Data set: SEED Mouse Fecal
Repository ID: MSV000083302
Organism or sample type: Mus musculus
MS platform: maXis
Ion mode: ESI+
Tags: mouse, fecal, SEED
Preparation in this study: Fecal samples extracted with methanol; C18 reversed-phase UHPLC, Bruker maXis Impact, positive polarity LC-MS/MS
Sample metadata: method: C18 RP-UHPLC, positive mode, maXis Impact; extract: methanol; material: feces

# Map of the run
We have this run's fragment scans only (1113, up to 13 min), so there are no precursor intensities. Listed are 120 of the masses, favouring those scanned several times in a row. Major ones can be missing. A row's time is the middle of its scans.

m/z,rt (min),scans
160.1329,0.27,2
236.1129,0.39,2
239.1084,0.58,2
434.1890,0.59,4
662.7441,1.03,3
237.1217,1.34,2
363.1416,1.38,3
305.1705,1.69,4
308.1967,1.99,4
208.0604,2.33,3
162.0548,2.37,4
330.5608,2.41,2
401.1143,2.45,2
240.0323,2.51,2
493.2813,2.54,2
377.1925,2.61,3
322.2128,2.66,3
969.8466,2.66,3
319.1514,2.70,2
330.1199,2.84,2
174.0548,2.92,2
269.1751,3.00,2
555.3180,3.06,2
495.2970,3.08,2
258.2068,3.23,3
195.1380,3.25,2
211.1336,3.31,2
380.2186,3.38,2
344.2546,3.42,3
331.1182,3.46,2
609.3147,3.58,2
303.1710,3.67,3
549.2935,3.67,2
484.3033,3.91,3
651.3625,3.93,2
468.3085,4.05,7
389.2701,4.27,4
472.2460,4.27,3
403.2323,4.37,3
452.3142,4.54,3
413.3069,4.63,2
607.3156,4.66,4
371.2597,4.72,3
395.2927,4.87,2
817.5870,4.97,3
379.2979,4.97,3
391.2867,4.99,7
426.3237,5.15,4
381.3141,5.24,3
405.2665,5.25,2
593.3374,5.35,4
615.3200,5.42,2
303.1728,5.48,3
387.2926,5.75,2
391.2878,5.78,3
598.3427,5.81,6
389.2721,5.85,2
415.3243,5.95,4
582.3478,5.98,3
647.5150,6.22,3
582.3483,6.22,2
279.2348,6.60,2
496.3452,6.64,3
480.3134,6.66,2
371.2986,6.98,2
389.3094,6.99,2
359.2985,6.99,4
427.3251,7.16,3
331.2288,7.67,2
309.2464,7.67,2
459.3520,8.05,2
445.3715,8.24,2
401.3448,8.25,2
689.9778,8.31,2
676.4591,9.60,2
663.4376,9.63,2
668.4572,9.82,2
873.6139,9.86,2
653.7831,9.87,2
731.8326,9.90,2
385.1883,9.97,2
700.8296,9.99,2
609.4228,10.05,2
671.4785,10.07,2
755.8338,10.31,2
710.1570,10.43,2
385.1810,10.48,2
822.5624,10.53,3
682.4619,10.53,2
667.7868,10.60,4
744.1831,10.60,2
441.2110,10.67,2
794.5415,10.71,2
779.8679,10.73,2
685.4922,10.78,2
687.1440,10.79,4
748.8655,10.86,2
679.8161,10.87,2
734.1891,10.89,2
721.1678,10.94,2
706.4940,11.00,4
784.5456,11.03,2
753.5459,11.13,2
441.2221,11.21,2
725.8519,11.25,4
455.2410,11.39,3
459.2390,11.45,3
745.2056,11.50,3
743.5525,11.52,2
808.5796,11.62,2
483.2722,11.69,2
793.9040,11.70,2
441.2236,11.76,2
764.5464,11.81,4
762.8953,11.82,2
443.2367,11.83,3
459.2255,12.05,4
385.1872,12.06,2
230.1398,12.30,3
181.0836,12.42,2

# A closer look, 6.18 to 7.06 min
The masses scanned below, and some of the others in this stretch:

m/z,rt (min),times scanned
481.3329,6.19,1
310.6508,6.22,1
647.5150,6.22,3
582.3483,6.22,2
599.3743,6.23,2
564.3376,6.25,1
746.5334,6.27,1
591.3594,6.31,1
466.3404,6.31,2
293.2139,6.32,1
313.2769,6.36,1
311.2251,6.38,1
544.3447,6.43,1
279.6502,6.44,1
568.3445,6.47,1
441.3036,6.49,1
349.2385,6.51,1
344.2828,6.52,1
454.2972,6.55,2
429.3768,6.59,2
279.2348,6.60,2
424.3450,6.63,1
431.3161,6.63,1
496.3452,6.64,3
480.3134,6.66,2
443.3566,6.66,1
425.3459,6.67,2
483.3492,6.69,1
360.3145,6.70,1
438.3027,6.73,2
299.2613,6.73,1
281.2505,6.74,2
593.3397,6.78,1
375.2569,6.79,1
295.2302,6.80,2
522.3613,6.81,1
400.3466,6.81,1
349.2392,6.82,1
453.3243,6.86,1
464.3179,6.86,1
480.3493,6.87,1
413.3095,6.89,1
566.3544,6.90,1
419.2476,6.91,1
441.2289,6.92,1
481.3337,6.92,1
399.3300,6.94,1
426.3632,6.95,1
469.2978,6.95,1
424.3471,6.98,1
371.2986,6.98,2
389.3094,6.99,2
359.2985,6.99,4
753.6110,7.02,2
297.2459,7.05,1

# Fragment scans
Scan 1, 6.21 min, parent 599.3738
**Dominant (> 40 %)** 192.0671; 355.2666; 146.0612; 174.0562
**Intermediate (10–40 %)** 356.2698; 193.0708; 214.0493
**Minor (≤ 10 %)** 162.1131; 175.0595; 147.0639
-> C34H51N2O7+; most likely C34H47NO7 as [M+NH4]+. No structure assigned. Likely class: Steroids and steroid derivatives.
Annotated peaks: 146.0612 = C9H8NO+; 162.1131 = C7H16NO3+; 174.0562 = C10H8NO2+; 192.0671 = C10H10NO3+; 214.0493 = C12H8NO3+; 355.2666 = C24H35O2+
Ranked candidates for C34H47NO7 [M+NH4]+: CC(CCC(=O)O)C1CCC2C3C(O)CC4CC(OC(=O)CC5C(=O)Nc6ccccc65)CCC4(C)C3CC(O)C12C (in silico), p=0.15; none of these, p=0.85

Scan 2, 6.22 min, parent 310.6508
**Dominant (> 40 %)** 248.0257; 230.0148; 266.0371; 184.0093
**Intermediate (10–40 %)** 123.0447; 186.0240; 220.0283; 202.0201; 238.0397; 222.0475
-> No confident match or formula.

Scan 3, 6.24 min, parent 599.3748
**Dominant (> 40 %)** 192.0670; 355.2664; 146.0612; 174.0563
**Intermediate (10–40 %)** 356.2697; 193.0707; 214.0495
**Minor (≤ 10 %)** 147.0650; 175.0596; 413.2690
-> C34H51N2O7+; most likely C34H47NO7 as [M+NH4]+. No structure assigned.
Annotated peaks: 146.0612 = C9H8NO+; 174.0563 = C10H8NO2+; 192.0670 = C10H10NO3+; 214.0495 = C12H8NO3+; 355.2664 = C24H35O2+
Ranked candidates for C34H47NO7 [M+NH4]+: CC(CCC(=O)O)C1CCC2C3C(O)CC4CC(OC(=O)CC5C(=O)Nc6ccccc65)CCC4(C)C3CC(O)C12C (in silico), p=0.15; none of these, p=0.85

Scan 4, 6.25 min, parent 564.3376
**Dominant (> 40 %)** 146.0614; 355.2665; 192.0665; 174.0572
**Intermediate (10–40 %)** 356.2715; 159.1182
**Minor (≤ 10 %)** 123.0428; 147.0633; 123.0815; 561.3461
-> Comes out with scan 1, and together they fit one molecule, C34H47NO7, as [M+NH4]+ there and [M+H-H2O]+ here. So this ion is probably C34H46NO6+.
Annotated peaks: 123.0815 = C8H11O+; 146.0614 = C9H8NO+; 159.1182 = C12H15+; 174.0572 = C10H8NO2+; 192.0665 = C10H10NO3+; 355.2665 = C24H35O2+
Ranked candidates for C34H45NO6 [M+H]+: CC(CCC(=O)O)C1CCC2C3C(=O)CC4CC(OC(=O)CC5C(=O)Nc6ccccc65)CCC4(C)C3CCC12C (in silico), p=0.19; none of these, p=0.81

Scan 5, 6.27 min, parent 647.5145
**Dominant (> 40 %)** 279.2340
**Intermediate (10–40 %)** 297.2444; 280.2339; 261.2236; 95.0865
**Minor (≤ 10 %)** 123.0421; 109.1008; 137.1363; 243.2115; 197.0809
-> Tentative composition C36H71O9+.
Annotated peaks: 95.0865 = C7H11+; 109.1008 = C8H13+; 197.0809 = C10H13O4+; 243.2115 = C18H27+; 261.2236 = C18H29O+; 279.2340 = C18H31O2+; 297.2444 = C18H33O3+

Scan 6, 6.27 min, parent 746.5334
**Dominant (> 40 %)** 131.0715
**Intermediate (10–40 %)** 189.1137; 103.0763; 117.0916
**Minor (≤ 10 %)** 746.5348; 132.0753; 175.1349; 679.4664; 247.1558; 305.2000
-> C36H76NO14+; most likely C36H72O14 as [M+NH4]+. No structure assigned.
Annotated peaks: 103.0763 = C5H11O2+; 117.0916 = C6H13O2+; 131.0715 = C6H11O3+; 175.1349 = C9H19O3+; 189.1137 = C9H17O4+; 247.1558 = C12H23O5+; 679.4664 = C35H67O12+; 746.5348 = C36H76NO14+ precursor
Ranked candidates for C36H72O14 [M+NH4]+: CC(O)COC(C)COC(C)COC(C)COC(C)COC(C)COC(C)COC(C)COC(C)COC(C)COC(C)COC(C)C(=O)O (in silico), p=0.10; CC(O)COC(C)COC(C)COC(C)COC(C)COC(C)COC(C)COC(C)COC(C)COC(C)COC(C)COCCC(=O)O, p=0.05; none of these, p=0.85

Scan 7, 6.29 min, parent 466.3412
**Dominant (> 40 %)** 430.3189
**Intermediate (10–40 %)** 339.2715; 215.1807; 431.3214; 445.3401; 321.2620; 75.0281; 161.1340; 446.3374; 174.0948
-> Tentatively CSCCNC(=O)CCC(C)C1CCC2C3CCC4CC(O)CCC4(C)C3CC(O)C12C (C27H47NO3S, [M+H]+). Likely class: Steroids and steroid derivatives.
Annotated peaks: 75.0281 = C3H7S+; 161.1340 = C12H17+; 174.0948 = C8H16NOS+; 215.1807 = C16H23+; 430.3189 = C27H44NOS+ loss of 2 H2O
Ranked candidates for C27H47NO3S [M+H]+: CSCCNC(=O)CCC(C)C1CCC2C3CCC4CC(O)CCC4(C)C3CC(O)C12C, p=0.54; CSCCNC(=O)CCC(C)C1CCC2C3C(O)CC4CC(O)CCC4(C)C3CCC12C, p=0.06; none of these, p=0.40

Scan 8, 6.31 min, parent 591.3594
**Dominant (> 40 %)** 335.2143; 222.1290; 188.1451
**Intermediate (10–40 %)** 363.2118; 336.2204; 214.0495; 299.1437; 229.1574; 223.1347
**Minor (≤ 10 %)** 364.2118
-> Tentative composition C34H47N4O5+.
Annotated peaks: 188.1451 = C13H18N+; 214.0495 = C12H8NO3+; 222.1290 = C16H16N+; 299.1437 = C22H19O+; 335.2143 = C22H27N2O+; 363.2118 = C23H27N2O2+; 364.2118 = C20H30NO5+

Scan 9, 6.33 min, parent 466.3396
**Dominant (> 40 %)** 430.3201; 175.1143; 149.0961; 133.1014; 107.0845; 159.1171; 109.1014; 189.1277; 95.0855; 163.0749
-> Tentatively CSCCNC(=O)CCC(C)C1CCC2C3CCC4CC(O)CCC4(C)C3CC(O)C12C (C27H47NO3S, [M+H]+). Likely class: Steroids and steroid derivatives. A better scan would help confirm this.
Annotated peaks: 95.0855 = C7H11+; 107.0845 = C8H11+; 109.1014 = C8H13+; 133.1014 = C10H13+; 149.0961 = C10H13O+; 159.1171 = C12H15+; 163.0749 = C10H11O2+; 189.1277 = C13H17O+; 430.3201 = C27H44NOS+ loss of 2 H2O
Ranked candidates for C27H47NO3S [M+H]+: CSCCNC(=O)CCC(C)C1CCC2C3CCC4CC(O)CCC4(C)C3CC(O)C12C, p=0.51; CSCCNC(=O)CCC(C)C1CCC2C3C(O)CC4CC(O)CCC4(C)C3CCC12C, p=0.06; none of these, p=0.43

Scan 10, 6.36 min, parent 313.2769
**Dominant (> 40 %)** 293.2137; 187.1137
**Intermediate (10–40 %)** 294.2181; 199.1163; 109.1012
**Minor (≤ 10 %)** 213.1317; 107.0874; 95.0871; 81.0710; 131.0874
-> The ion is C19H37O3+. A better scan would help confirm this. Much of the strong signal is not assigned to this ion.

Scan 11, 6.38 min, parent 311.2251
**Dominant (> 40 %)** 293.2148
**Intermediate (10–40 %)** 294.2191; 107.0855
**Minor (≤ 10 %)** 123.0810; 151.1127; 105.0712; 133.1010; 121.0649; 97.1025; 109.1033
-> Tentative composition C18H31O4+.
Annotated peaks: 97.1025 = C7H13+; 105.0712 = C8H9+; 107.0855 = C8H11+; 109.1033 = C8H13+; 121.0649 = C8H9O+ loss of C10H22O3; 123.0810 = C8H11O+ loss of C10H20O3; 133.1010 = C10H13+ loss of C8H18O4; 151.1127 = C10H15O+ loss of C8H16O3; 293.2148 = C18H29O3+ loss of H2O

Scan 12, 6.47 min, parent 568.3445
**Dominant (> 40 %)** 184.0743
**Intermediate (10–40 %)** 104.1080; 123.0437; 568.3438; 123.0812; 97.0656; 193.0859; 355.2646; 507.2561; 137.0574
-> Level 3: LPC 22:6 | C30H50NO7P | [M+H]+.
Annotated peaks: 97.0656 = C6H9O+; 104.1080 = C5H14NO+; 123.0812 = C8H11O+; 193.0859 = C11H13O3+; 568.3438 = C30H51NO7P+ precursor

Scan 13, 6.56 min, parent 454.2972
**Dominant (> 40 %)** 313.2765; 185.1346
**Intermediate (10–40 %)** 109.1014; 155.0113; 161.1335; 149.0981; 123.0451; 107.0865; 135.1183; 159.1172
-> Fragments are those of a lysophosphatidylethanolamine. Mass fits LPE 16:0, C21H44NO7P, as [M+H]+. Branching and the place of the chain on the backbone are not determined.
Annotated peaks: 107.0865 = C8H11+; 109.1014 = C8H13+; 135.1183 = C10H15+; 149.0981 = C10H13O+; 155.0113 = C3H8O5P+; 159.1172 = C12H15+; 161.1335 = C12H17+; 185.1346 = C14H17+; 313.2765 = C19H37O3+ loss of C2H8NO4P

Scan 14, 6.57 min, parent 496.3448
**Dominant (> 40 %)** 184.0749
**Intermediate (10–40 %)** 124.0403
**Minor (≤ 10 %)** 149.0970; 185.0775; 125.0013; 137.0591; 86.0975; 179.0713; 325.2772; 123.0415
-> Tentative composition C24H51NO7P+. Likely class: Glycerophospholipids.
Annotated peaks: 86.0975 = C5H12N+; 124.0403 = C6H6NO2+; 125.0013 = C2H6O4P+; 137.0591 = C8H9O2+; 149.0970 = C10H13O+; 179.0713 = C10H11O3+

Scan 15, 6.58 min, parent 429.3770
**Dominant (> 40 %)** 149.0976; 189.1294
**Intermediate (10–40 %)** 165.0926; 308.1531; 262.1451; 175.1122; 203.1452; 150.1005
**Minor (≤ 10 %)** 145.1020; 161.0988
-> The ion is C29H49O2+. A better scan would help confirm this.
Annotated peaks: 145.1020 = C11H13+; 149.0976 = C10H13O+; 165.0926 = C10H13O2+; 175.1122 = C12H15O+; 189.1294 = C13H17O+; 203.1452 = C14H19O+

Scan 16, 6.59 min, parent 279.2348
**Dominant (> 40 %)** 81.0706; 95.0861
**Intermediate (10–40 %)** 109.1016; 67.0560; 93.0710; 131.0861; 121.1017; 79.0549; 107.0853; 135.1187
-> Probably FA 18:3, C18H30O2, as [M+H]+.
Annotated peaks: 67.0560 = C5H7+; 79.0549 = C6H7+; 81.0706 = C6H9+ loss of C12H22O2; 93.0710 = C7H9+ loss of C11H22O2; 95.0861 = C7H11+ loss of C11H20O2; 107.0853 = C8H11+ loss of C10H20O2; 109.1016 = C8H13+ loss of C10H18O2; 121.1017 = C9H13+ loss of C9H18O2; 131.0861 = C10H11+; 135.1187 = C10H15+ loss of C8H16O2

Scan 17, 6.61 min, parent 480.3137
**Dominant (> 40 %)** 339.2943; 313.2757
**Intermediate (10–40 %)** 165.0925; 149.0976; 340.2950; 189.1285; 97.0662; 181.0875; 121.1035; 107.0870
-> Lipid: LPE 18:1 (C23H46NO7P, [M+H]+).
Annotated peaks: 97.0662 = C6H9O+; 107.0870 = C8H11+; 121.1035 = C9H13+; 149.0976 = C10H13O+; 165.0925 = C10H13O2+; 181.0875 = C10H13O3+; 189.1285 = C13H17O+; 313.2757 = C19H37O3+ loss of C4H10NO4P; 339.2943 = C21H39O3+ loss of C2H8NO4P

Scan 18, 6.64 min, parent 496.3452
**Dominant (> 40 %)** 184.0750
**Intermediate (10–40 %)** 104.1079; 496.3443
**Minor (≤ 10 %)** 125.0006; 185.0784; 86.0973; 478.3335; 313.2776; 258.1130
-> [M+H]+ of LPC 16:0, C24H50NO7P (rule-based lipid annotation).
Annotated peaks: 86.0973 = C5H12N+; 104.1079 = C5H14NO+; 125.0006 = C2H6O4P+; 478.3335 = C24H49NO6P+ loss of H2O; 496.3443 = C24H51NO7P+ precursor

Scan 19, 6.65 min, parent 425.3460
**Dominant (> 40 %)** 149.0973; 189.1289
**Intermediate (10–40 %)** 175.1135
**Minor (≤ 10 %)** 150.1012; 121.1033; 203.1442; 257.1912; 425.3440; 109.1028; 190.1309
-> Tentatively alpha-Tocotrienol, CC(C)=CCCC(C)=CCCC(C)=CCCC1(C)CCc2c(C)c(O)c(C)c(C)c2O1 or a related isomer (C29H44O2, [M+H]+). A better scan would help confirm this.
Annotated peaks: 109.1028 = C8H13+; 121.1033 = C9H13+; 149.0973 = C10H13O+; 175.1135 = C12H15O+; 189.1289 = C13H17O+; 203.1442 = C14H19O+; 257.1912 = C18H25O+ loss of C11H20O; 425.3440 = C29H45O2+ precursor
Ranked candidates for C29H44O2 [M+H]+: alpha-Tocotrienol, CC(C)=CCCC(C)=CCCC(C)=CCCC1(C)CCc2c(C)c(O)c(C)c(C)c2O1, p=0.38; CC(=CCCC(C)=CCCC(C)=CCCC1(C)CCc2c(C)cc(C)c(C)c2O1)CO (in silico), p=0.09; none of these, p=0.53

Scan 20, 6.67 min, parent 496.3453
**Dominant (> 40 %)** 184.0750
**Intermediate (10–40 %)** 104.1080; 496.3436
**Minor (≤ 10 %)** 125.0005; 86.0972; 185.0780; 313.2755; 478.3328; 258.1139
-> The ion is C24H51NO7P+. Likely class: Glycerophospholipids.
Annotated peaks: 86.0972 = C5H12N+; 104.1080 = C5H14NO+; 125.0005 = C2H6O4P+; 496.3436 = C24H51NO7P+ precursor

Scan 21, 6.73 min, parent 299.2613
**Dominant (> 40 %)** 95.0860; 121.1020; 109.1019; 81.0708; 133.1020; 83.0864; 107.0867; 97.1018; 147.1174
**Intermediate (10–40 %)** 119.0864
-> Tentatively the lipid FA 18:1;O (C18H34O3, [M+H]+).
Annotated peaks: 81.0708 = C6H9+; 83.0864 = C6H11+; 95.0860 = C7H11+; 97.1018 = C7H13+; 107.0867 = C8H11+; 109.1019 = C8H13+ loss of C10H22O3; 119.0864 = C9H11+; 121.1020 = C9H13+; 133.1020 = C10H13+; 147.1174 = C11H15+

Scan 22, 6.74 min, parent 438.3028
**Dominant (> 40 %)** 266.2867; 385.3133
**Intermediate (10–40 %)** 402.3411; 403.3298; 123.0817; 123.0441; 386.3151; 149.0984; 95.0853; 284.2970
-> Tentatively the lipid LPE O-16:1 (C21H44NO6P, [M+H]+). A better scan would help confirm this.
Annotated peaks: 95.0853 = C7H11+; 123.0817 = C8H11O+; 149.0984 = C10H13O+; 266.2867 = C18H36N+ loss of C3H9O6P; 284.2970 = C18H38NO+ loss of C3H7O5P

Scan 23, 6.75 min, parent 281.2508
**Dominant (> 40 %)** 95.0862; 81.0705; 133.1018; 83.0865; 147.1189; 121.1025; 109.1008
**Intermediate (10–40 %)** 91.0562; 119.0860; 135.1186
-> Comes out with scan 21, and together they fit one molecule, C18H34O3, as [M+H]+ there and [M+H-H2O]+ here. Tentatively the lipid FA 18:1;O (C18H34O3, [M+H-H2O]+).
Annotated peaks: 81.0705 = C6H9+; 83.0865 = C6H11+ loss of C12H22O2; 91.0562 = C7H7+; 95.0862 = C7H11+ loss of C11H22O2; 109.1008 = C8H13+ loss of C10H20O2; 119.0860 = C9H11+; 121.1025 = C9H13+ loss of C9H20O2; 133.1018 = C10H13+; 135.1186 = C10H15+ loss of C8H18O2; 147.1189 = C11H15+

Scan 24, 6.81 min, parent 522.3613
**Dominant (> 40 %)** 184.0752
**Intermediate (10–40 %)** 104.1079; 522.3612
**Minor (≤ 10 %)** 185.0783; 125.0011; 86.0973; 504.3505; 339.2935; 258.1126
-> The ion is C26H53NO7P+. Likely class: Glycerophospholipids.
Annotated peaks: 86.0973 = C5H12N+; 104.1079 = C5H14NO+; 125.0011 = C2H6O4P+; 504.3505 = C26H51NO6P+ loss of H2O; 522.3612 = C26H53NO7P+ precursor

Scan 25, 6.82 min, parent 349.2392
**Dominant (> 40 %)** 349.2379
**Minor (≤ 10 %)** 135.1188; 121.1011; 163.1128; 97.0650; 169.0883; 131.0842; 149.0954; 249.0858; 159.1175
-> The ion is C21H33O4+.
Annotated peaks: 97.0650 = C6H9O+; 121.1011 = C9H13+; 131.0842 = C10H11+; 135.1188 = C10H15+; 149.0954 = C10H13O+; 159.1175 = C12H15+ loss of C9H18O4; 163.1128 = C11H15O+ loss of C10H18O3; 169.0883 = C9H13O3+ loss of C12H20O; 349.2379 = C21H33O4+ precursor
Ranked candidates for C21H32O4 [M+H]+: Protomycinolide IV, CCC1OC(=O)C=CC(C)C(O)C(C)CC(C)C(=O)C=CC=CC1C, p=0.13; none of these, p=0.87

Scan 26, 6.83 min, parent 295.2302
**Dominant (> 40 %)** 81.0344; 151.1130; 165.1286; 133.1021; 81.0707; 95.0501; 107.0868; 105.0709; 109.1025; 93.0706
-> C18H31O3+; most likely C18H30O3 as [M+H]+. No structure assigned.
Annotated peaks: 81.0344 = C5H5O+; 81.0707 = C6H9+; 93.0706 = C7H9+; 95.0501 = C6H7O+; 105.0709 = C8H9+ loss of C10H22O3; 107.0868 = C8H11+ loss of C10H20O3; 109.1025 = C8H13+ loss of C10H18O3; 133.1021 = C10H13+ loss of C8H18O3; 151.1130 = C10H15O+ loss of C8H16O2; 165.1286 = C11H17O+ loss of C7H14O2

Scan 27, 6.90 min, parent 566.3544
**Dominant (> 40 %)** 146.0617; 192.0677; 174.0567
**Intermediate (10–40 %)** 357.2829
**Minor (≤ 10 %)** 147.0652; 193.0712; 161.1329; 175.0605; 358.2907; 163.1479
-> C34H48NO6+; most likely C34H47NO6 as [M+H]+. No structure assigned.
Annotated peaks: 146.0617 = C9H8NO+; 161.1329 = C12H17+; 163.1479 = C12H19+; 174.0567 = C10H8NO2+; 192.0677 = C10H10NO3+; 357.2829 = C24H37O2+
Ranked candidates for C34H47NO6 [M+H]+: CC(CCC(=O)O)C1CCC2C3C(O)CC4CC(OC(=O)CC5C(=O)Nc6ccccc65)CCC4(C)C3CCC12C (in silico), p=0.17; CC(CCC(=O)O)C1CCC2C3CC(O)C4CC(OC(=O)CC5C(=O)Nc6ccccc65)CCC4(C)C3CCC12C (in silico), p=0.05; none of these, p=0.78

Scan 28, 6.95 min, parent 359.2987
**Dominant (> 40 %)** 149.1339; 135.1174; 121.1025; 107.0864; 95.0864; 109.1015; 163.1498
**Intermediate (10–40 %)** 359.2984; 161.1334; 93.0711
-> Tentatively Lithocholic acid, CC(CCC(=O)O)C1CCC2C3CCC4CC(O)CCC4(C)C3CCC12C (C24H40O3, [M+H-H2O]+).
Annotated peaks: 93.0711 = C7H9+; 95.0864 = C7H11+; 107.0864 = C8H11+; 109.1015 = C8H13+; 121.1025 = C9H13+; 135.1174 = C10H15+; 149.1339 = C11H17+; 161.1334 = C12H17+ loss of C12H22O2; 163.1498 = C12H19+ loss of C12H20O2; 359.2984 = C24H39O2+ precursor
Ranked candidates for C24H40O3 [M+H-H2O]+: Lithocholic acid, CC(CCC(=O)O)C1CCC2C3CCC4CC(O)CCC4(C)C3CCC12C, p=0.59; CC(CCC(=O)O)C1CCC2C3CCC4CCCC(O)C4(C)C3CCC12C, p=0.04; 7alpha-Hydroxy-5beta-cholan-24-oic Acid, CC(CCC(=O)O)C1CCC2C3C(O)CC4CCCCC4(C)C3CCC12C, p=0.03; none of these, p=0.34

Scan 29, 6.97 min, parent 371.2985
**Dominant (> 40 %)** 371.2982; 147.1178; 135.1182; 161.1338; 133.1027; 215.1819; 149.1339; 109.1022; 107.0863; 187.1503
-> Tentative composition C25H39O2+. Another ion of the same compound would help confirm this.
Annotated peaks: 107.0863 = C8H11+; 109.1022 = C8H13+; 133.1027 = C10H13+; 135.1182 = C10H15+; 147.1178 = C11H15+; 149.1339 = C11H17+; 161.1338 = C12H17+; 187.1503 = C14H19+ loss of C11H20O2; 215.1819 = C16H23+ loss of C9H16O2; 371.2982 = C25H39O2+ precursor

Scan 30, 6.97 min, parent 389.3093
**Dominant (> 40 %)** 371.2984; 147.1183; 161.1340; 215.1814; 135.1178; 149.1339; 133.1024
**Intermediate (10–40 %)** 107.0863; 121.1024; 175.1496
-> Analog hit: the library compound | CC(CCC(=O)O)C1CCC2C3CCC4C(O)C(O)CCC4(C)C3CCC12C | [M+H-H2O]+ | delta +14.0157 | +CH2. Ion formula C25H41O3+. Likely change: one more CH2 (methylated form or homolog). Treat the relationship as a lead only.
Annotated peaks: 107.0863 = C8H11+; 121.1024 = C9H13+; 133.1024 = C10H13+; 135.1178 = C10H15+; 147.1183 = C11H15+; 149.1339 = C11H17+; 161.1340 = C12H17+; 175.1496 = C13H19+; 215.1814 = C16H23+ loss of C9H18O3; 371.2984 = C25H39O2+ loss of H2O

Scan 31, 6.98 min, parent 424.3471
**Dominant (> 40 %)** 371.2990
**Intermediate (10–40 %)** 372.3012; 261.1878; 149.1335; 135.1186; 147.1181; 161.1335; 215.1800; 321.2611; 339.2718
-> Tentatively Methyl Deoxycholate, COC(=O)CCC(C)C1CCC2C3CCC4CC(O)CCC4(C)C3CC(O)C12C or a related isomer (C25H42O4, [M+NH4]+). A better scan would help confirm this.
Annotated peaks: 135.1186 = C10H15+; 147.1181 = C11H15+; 149.1335 = C11H17+; 161.1335 = C12H17+; 215.1800 = C16H23+; 321.2611 = C24H33+; 339.2718 = C24H35O+; 371.2990 = C25H39O2+ loss of 2 H2O + NH3
Ranked candidates for C25H42O4 [M+NH4]+: Methyl Deoxycholate, COC(=O)CCC(C)C1CCC2C3CCC4CC(O)CCC4(C)C3CC(O)C12C, p=0.28; COC(=O)CCC(C)C1CCC2C3C(O)CC4CC(O)CCC4(C)C3CCC12C, p=0.06; COC(=O)CCC(C)C1CCC2C3CC(O)C4CC(O)CCC4(C)C3CCC12C, p=0.03; none of these, p=0.63

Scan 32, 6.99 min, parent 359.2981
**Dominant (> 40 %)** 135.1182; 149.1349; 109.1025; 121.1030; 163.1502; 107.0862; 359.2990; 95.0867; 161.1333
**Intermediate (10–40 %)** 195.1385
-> The ion is C24H39O2+.
Annotated peaks: 95.0867 = C7H11+; 107.0862 = C8H11+; 109.1025 = C8H13+; 121.1030 = C9H13+; 135.1182 = C10H15+; 149.1349 = C11H17+; 161.1333 = C12H17+ loss of C12H22O2; 163.1502 = C12H19+ loss of C12H20O2; 195.1385 = C12H19O2+ loss of C12H20; 359.2990 = C24H39O2+ precursor

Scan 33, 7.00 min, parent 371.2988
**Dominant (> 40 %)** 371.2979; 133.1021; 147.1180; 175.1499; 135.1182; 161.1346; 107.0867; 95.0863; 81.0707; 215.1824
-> Appears at about the same time as scan 31, and the two masses fit one molecule, C25H42O4, as [M+NH4]+ there and [M+H-2H2O]+ here. That would make the ion C25H39O2+.
Annotated peaks: 81.0707 = C6H9+; 95.0863 = C7H11+; 107.0867 = C8H11+; 133.1021 = C10H13+; 135.1182 = C10H15+; 147.1180 = C11H15+; 161.1346 = C12H17+; 175.1499 = C13H19+ loss of C12H20O2; 215.1824 = C16H23+ loss of C9H16O2; 371.2979 = C25H39O2+ precursor
Ranked candidates: COC(=O)CCC(C)C1CCC2C3CCC4C=CCCC4(C)C3CC(O)C12C as [M+H-H2O]+, p=0.16; BIDD:PXR0105, COC(=O)CCC(C)C1CCC2C3CCC4CC(=O)CCC4(C)C3CCC12C as [M+H-H2O]+, p=0.07; COC(=O)CCC(C)C1CCC2C3CCC4C=CCCC4(C)C3C=CC12C as [M+H]+, p=0.04; COC1CC2C(CCC3CC(O)CCC32C)C2CCC(C(C)CCC(=O)O)C12C as [M+H-2H2O]+, p=0.04; COC1CCC2(C)C(C1)CC(O)C1C2CCC2(C)C(C(C)CCC(=O)O)CCC12 as [M+H-2H2O]+, p=0.03; none of these, p=0.66

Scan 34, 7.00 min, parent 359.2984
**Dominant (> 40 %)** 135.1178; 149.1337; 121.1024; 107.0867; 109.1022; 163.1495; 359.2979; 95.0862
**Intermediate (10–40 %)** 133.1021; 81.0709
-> Tentatively Lithocholic acid, CC(CCC(=O)O)C1CCC2C3CCC4CC(O)CCC4(C)C3CCC12C (C24H40O3, [M+H-H2O]+). Likely class: Steroids and steroid derivatives.
Annotated peaks: 81.0709 = C6H9+; 95.0862 = C7H11+; 107.0867 = C8H11+; 109.1022 = C8H13+; 121.1024 = C9H13+; 133.1021 = C10H13+; 135.1178 = C10H15+; 149.1337 = C11H17+; 163.1495 = C12H19+ loss of C12H20O2; 359.2979 = C24H39O2+ precursor
Ranked candidates for C24H40O3 [M+H-H2O]+: Lithocholic acid, CC(CCC(=O)O)C1CCC2C3CCC4CC(O)CCC4(C)C3CCC12C, p=0.60; CC(CCC(=O)O)C1CCC2C3CCC4CCCC(O)C4(C)C3CCC12C, p=0.04; 7alpha-Hydroxy-5beta-cholan-24-oic Acid, CC(CCC(=O)O)C1CCC2C3C(O)CC4CCCCC4(C)C3CCC12C, p=0.03; none of these, p=0.33

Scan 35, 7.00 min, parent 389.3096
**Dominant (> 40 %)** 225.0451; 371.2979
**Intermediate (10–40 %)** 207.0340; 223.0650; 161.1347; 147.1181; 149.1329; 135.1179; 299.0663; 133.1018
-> Comes out with scan 31, and together they fit one molecule, C25H42O4, as [M+NH4]+ there and [M+H-H2O]+ here. That would make the ion C25H41O3+.
Annotated peaks: 133.1018 = C10H13+; 135.1179 = C10H15+; 147.1181 = C11H15+; 149.1329 = C11H17+; 161.1347 = C12H17+; 371.2979 = C25H39O2+ loss of H2O

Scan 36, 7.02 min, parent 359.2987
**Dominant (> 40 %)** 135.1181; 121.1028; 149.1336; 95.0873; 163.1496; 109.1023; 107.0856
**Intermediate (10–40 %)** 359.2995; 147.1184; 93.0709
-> Tentatively Lithocholic acid, CC(CCC(=O)O)C1CCC2C3CCC4CC(O)CCC4(C)C3CCC12C (C24H40O3, [M+H-H2O]+). Likely class: Steroids and steroid derivatives.
Annotated peaks: 93.0709 = C7H9+; 95.0873 = C7H11+; 107.0856 = C8H11+; 109.1023 = C8H13+; 121.1028 = C9H13+; 135.1181 = C10H15+; 147.1184 = C11H15+; 149.1336 = C11H17+; 163.1496 = C12H19+ loss of C12H20O2; 359.2995 = C24H39O2+ precursor
Ranked candidates for C24H40O3 [M+H-H2O]+: Lithocholic acid, CC(CCC(=O)O)C1CCC2C3CCC4CC(O)CCC4(C)C3CCC12C, p=0.59; CC(CCC(=O)O)C1CCC2C3CCC4CCCC(O)C4(C)C3CCC12C, p=0.04; 7alpha-Hydroxy-5beta-cholan-24-oic Acid, CC(CCC(=O)O)C1CCC2C3C(O)CC4CCCCC4(C)C3CCC12C, p=0.03; none of these, p=0.34

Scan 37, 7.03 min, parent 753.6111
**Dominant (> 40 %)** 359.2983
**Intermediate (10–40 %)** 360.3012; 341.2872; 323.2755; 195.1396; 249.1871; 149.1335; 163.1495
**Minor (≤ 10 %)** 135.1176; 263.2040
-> Appears at about the same time as scan 28, and together they fit one molecule, C24H40O3, as [M+H-H2O]+ there and [2M+H]+ here. So this ion is probably C48H81O6+.
Annotated peaks: 135.1176 = C10H15+; 149.1335 = C11H17+; 163.1495 = C12H19+; 195.1396 = C12H19O2+; 249.1871 = C16H25O2+; 263.2040 = C17H27O2+; 323.2755 = C24H35+; 341.2872 = C24H37O+; 359.2983 = C24H39O2+

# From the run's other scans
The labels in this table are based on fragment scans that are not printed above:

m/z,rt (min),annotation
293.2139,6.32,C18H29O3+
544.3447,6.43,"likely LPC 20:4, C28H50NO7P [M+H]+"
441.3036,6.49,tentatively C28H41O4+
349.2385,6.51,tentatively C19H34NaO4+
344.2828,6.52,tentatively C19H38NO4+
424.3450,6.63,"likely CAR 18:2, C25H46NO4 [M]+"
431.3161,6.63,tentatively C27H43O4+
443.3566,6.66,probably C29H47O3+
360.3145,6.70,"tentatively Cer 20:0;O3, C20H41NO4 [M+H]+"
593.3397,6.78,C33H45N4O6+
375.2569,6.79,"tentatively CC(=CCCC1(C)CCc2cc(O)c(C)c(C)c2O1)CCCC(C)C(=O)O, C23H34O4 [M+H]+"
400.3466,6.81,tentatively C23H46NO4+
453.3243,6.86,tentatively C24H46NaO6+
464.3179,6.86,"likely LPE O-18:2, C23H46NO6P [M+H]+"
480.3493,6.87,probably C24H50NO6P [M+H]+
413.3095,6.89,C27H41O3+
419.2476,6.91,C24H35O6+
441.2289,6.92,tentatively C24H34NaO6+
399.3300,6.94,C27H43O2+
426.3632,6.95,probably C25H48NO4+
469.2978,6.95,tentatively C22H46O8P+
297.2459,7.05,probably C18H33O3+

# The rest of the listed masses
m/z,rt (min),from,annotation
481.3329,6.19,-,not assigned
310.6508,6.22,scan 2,not assigned
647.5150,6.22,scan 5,tentatively C36H71O9+
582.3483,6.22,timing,probably [M+H]+ of the molecule that gives 599.3743 (C34H47NO7)
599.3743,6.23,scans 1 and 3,probably C34H47NO7 [M+NH4]+
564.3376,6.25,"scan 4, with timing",probably [M+H-H2O]+ of the molecule that gives 599.3743 (C34H47NO7)
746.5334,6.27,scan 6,probably C36H72O14 [M+NH4]+
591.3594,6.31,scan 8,tentatively C34H47N4O5+
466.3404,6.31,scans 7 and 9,"tentatively CSCCNC(=O)CCC(C)C1CCC2C3CCC4CC(O)CCC4(C)C3CC(O)C12C, C27H47NO3S [M+H]+"
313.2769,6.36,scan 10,probably C19H37O3+ (the spectrum may be mixed)
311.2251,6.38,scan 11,tentatively C18H31O4+
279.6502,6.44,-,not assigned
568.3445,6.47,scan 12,"LPC 22:6, C30H50NO7P [M+H]+"
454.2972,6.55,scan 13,"LPE 16:0, C21H44NO7P [M+H]+"
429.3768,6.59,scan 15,probably C29H49O2+
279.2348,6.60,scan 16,"likely FA 18:3, C18H30O2 [M+H]+"
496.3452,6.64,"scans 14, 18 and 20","LPC 16:0, C24H50NO7P [M+H]+"
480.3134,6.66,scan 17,"LPE 18:1, C23H46NO7P [M+H]+"
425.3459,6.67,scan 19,"tentatively alpha-Tocotrienol or an isomer, C29H44O2 [M+H]+"
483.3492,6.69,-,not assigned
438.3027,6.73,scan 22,"tentatively LPE O-16:1, C21H44NO6P [M+H]+"
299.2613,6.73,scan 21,"tentatively FA 18:1;O, C18H34O3 [M+H]+"
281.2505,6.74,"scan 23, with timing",probably [M+H-H2O]+ of the molecule that gives 299.2613 (tentatively FA 18:1;O)
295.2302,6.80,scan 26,probably C18H30O3 [M+H]+
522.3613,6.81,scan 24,C26H53NO7P+
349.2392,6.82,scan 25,C21H33O4+
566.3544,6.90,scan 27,probably C34H47NO6 [M+H]+
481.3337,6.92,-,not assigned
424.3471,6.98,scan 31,"tentatively Methyl Deoxycholate or an isomer, C25H42O4 [M+NH4]+"
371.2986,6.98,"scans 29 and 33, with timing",probably [M+H-2H2O]+ of the molecule that gives 424.3471 (tentatively Methyl Deoxycholate or an isomer)
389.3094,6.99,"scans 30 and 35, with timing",probably [M+H-H2O]+ of the molecule that gives 424.3471 (tentatively Methyl Deoxycholate or an isomer)
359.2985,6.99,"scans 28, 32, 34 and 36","tentatively Lithocholic acid, C24H40O3 [M+H-H2O]+"
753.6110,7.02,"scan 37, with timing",probably [2M+H]+ of the molecule that gives 359.2985 (tentatively Lithocholic acid)

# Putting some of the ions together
- At 6.23 min, 3 masses probably come from one molecule, C34H47NO7: 599.3743 [M+NH4]+, 582.3483 [M+H]+ and 564.3376 [M+H-H2O]+.
- At 6.73 min, 2 masses probably come from one molecule, tentatively FA 18:1;O (C18H34O3): 299.2613 [M+H]+ and 281.2505 [M+H-H2O]+.
- At 6.98 min, 3 masses probably come from one molecule, tentatively Methyl Deoxycholate or an isomer (C25H42O4): 424.3471 [M+NH4]+, 389.3094 [M+H-H2O]+ and 371.2986 [M+H-2H2O]+.
- At 6.99 min, 2 masses probably come from one molecule, tentatively Lithocholic acid (C24H40O3): 359.2985 [M+H-H2O]+ and 753.6110 [2M+H]+.